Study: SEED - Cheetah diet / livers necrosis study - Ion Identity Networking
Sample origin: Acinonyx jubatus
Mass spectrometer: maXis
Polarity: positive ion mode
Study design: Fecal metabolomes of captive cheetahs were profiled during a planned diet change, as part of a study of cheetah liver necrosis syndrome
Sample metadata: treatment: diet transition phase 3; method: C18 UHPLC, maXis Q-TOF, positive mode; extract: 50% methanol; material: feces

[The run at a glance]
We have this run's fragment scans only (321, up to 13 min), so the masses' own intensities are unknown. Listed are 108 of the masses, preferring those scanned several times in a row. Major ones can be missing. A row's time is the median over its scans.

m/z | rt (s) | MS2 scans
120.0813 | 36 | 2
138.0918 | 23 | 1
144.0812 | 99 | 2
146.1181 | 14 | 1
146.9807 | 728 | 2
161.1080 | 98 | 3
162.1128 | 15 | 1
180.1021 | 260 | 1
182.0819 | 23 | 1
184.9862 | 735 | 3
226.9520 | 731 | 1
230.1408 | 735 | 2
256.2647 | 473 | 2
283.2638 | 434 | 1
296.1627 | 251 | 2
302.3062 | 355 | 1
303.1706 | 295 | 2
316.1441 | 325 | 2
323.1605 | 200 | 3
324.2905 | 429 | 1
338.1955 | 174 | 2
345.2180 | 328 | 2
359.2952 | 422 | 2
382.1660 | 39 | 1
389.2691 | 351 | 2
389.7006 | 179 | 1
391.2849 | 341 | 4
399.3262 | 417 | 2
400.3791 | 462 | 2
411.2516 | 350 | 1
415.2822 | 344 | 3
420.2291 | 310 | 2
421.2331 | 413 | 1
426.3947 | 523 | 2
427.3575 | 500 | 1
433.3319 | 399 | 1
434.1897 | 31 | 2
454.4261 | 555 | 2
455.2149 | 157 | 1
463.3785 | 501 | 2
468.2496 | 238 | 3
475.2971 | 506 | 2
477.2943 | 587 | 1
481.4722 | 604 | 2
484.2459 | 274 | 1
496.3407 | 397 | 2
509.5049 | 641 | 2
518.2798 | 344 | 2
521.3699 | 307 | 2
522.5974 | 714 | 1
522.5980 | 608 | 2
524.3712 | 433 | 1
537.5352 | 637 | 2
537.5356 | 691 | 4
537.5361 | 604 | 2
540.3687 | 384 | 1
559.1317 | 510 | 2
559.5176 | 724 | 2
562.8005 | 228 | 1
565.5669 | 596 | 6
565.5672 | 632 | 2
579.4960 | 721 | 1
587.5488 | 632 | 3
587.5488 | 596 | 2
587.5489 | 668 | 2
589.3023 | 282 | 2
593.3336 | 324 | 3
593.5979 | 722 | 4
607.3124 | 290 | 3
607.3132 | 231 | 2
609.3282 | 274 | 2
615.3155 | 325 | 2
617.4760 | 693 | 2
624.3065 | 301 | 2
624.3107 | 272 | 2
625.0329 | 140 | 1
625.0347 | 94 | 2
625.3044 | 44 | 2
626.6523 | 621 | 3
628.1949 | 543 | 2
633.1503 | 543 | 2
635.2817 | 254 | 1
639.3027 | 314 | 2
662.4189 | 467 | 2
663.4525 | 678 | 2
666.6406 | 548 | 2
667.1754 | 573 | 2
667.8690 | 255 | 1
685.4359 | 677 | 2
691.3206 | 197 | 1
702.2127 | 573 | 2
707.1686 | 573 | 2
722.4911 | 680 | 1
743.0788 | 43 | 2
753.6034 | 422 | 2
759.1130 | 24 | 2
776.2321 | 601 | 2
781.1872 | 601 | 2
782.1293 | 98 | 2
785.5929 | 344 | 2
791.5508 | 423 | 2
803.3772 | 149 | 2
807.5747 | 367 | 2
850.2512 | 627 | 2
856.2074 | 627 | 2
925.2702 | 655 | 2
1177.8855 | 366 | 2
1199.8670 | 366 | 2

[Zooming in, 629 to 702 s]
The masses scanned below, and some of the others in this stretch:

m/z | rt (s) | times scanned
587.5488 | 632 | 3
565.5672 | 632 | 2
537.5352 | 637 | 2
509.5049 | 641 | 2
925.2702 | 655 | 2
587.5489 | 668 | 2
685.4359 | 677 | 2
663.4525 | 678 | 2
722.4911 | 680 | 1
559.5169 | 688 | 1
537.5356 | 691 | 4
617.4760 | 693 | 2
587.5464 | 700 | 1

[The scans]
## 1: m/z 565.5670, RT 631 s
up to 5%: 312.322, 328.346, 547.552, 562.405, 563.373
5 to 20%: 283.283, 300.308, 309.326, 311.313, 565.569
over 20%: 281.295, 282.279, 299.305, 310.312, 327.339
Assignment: Likely N-[2-(hexadecanoylamino)ethyl]octadecanamide, CCCCCCCCCCCCCCCCCC(=O)NCCNC(=O)CCCCCCCCCCCCCCC or a close isomer (C36H72N2O2, [M+H]+). Estimated probability 0.73. Likely class: Fatty Acyls.
Peak assignments:
  281.295: C18H37N2+
  282.279: C18H36NO+
  309.326: C20H41N2+
  310.312: C20H40NO+
  327.339: C20H43N2O+
  565.569: C36H73N2O2+ precursor

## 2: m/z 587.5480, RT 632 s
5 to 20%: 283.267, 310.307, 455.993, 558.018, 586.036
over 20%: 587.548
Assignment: Comes out with scan 1, and together they fit one molecule, C36H72N2O2, as [M+H]+ there and [M+Na]+ here. The ion is then C36H72N2NaO2+.

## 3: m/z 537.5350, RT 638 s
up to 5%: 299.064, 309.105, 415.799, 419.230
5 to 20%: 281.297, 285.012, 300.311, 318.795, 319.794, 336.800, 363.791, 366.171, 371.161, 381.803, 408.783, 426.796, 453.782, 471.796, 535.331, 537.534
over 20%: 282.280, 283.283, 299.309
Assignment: [M+H]+ of C34H68N2O2; a weak lead is N-[2-(hexadecanoylamino)ethyl]hexadecanamide, CCCCCCCCCCCCCCCC(=O)NCCNC(=O)CCCCCCCCCCCCCCC or something close to it. Much of the strong signal is not assigned to this ion.

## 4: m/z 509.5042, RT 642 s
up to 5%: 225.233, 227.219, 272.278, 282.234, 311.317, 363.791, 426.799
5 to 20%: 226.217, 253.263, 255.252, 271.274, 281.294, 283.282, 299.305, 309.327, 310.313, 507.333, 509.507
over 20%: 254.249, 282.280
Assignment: [M+H]+ of C32H64N2O2; a weak lead is N-[2-(tetradecanoylamino)ethyl]hexadecanamide, CCCCCCCCCCCCCCCC(=O)NCCNC(=O)CCCCCCCCCCCCC or something close to it. Estimated probability 0.50. Likely class: Fatty Acyls.
Peak assignments:
  226.217: C14H28NO+
  254.249: C16H32NO+
  271.274: C16H35N2O+
  282.280: C18H36NO+
  309.327: C20H41N2+
  310.313: C20H40NO+
  509.507: C32H65N2O2+ precursor

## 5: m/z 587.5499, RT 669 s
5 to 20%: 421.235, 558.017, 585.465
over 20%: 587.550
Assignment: Reads as inorganic or metal-containing ion. This scan alone may not settle the call. Estimated probability 0.78.

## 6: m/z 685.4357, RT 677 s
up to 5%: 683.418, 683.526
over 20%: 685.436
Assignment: The ion is C42H63NaO4P+. This ion alone may not settle the call.

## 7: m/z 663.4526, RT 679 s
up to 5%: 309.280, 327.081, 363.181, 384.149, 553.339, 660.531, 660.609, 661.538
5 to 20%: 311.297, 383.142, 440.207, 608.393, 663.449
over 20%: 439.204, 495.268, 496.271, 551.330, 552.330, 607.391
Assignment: [M+H]+ of Tris(2,4-di-tert-butylphenyl)phosphate (C42H63O4P); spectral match. CC(C)(C)c1ccc(OP(=O)(Oc2ccc(C(C)(C)C)cc2C(C)(C)C)Oc2ccc(C(C)(C)C)cc2C(C)(C)C)c(C(C)(C)C)c1 A positional isomer or stereoisomer could give the same spectrum.
Peak assignments:
  383.142: C22H24O4P+
  439.204: C26H32O4P+
  495.268: C30H40O4P+
  551.330: C34H48O4P+
  607.391: C38H56O4P+ (C4H8 lost)
  663.449: C42H64O4P+ precursor

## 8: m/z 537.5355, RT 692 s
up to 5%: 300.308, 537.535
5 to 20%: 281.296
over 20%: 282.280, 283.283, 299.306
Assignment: [M+H]+ of C34H68N2O2; a weak lead is N-[2-(hexadecanoylamino)ethyl]hexadecanamide, CCCCCCCCCCCCCCCC(=O)NCCNC(=O)CCCCCCCCCCCCCCC or something close to it. Estimated probability 0.68. Likely class: Fatty Acyls.
Peak assignments:
  281.296: C18H37N2+
  282.280: C18H36NO+
  299.306: C18H39N2O+
  537.535: C34H69N2O2+ precursor

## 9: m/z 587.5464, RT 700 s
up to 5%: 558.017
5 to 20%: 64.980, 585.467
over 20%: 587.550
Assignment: Reads as inorganic or metal-containing ion. This scan alone may not settle the call. Estimated probability 0.78.

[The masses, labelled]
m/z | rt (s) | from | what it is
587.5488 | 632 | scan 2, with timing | probably [M+Na]+ of the molecule that gives 565.5672 (likely N-[2-(hexadecanoylamino)ethyl]octadecanamide or an isomer), usually a lab contaminant
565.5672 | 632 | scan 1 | likely N-[2-(hexadecanoylamino)ethyl]octadecanamide or an isomer, C36H72N2O2 [M+H]+, usually a lab contaminant
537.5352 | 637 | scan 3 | tentatively N-[2-(hexadecanoylamino)ethyl]hexadecanamide or an isomer, C34H68N2O2 [M+H]+ (the spectrum may be mixed), usually a lab contaminant
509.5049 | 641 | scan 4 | tentatively N-[2-(tetradecanoylamino)ethyl]hexadecanamide or an isomer, C32H64N2O2 [M+H]+, usually a lab contaminant
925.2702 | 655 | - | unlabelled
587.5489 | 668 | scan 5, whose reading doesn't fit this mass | unlabelled
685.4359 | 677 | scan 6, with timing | probably [M+Na]+ of the molecule that gives 663.4525 (putatively Tris(2,4-di-tert-butylphenyl)phosphate), usually a lab contaminant
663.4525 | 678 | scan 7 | putatively Tris(2,4-di-tert-butylphenyl)phosphate, C42H63O4P [M+H]+, usually a lab contaminant
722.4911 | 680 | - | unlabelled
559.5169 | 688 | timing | probably [M+Na]+ of the molecule that gives 537.5356 (tentatively N-[2-(hexadecanoylamino)ethyl]hexadecanamide or an isomer), usually a lab contaminant
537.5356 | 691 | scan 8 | tentatively N-[2-(hexadecanoylamino)ethyl]hexadecanamide or an isomer, C34H68N2O2 [M+H]+, usually a lab contaminant
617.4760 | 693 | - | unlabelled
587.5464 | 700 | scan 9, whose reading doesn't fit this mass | unlabelled

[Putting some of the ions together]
- At 632 s, 2 masses probably come from one molecule, likely N-[2-(hexadecanoylamino)ethyl]octadecanamide or an isomer (C36H72N2O2), usually a lab contaminant: 565.5672 [M+H]+ and 587.5488 [M+Na]+.
- At 678 s, 2 masses probably come from one molecule, putatively Tris(2,4-di-tert-butylphenyl)phosphate (C42H63O4P), usually a lab contaminant: 663.4525 [M+H]+ and 685.4359 [M+Na]+.
- At 691 s, 2 masses probably come from one molecule, tentatively N-[2-(hexadecanoylamino)ethyl]hexadecanamide or an isomer (C34H68N2O2), usually a lab contaminant: 537.5356 [M+H]+ and 559.5169 [M+Na]+.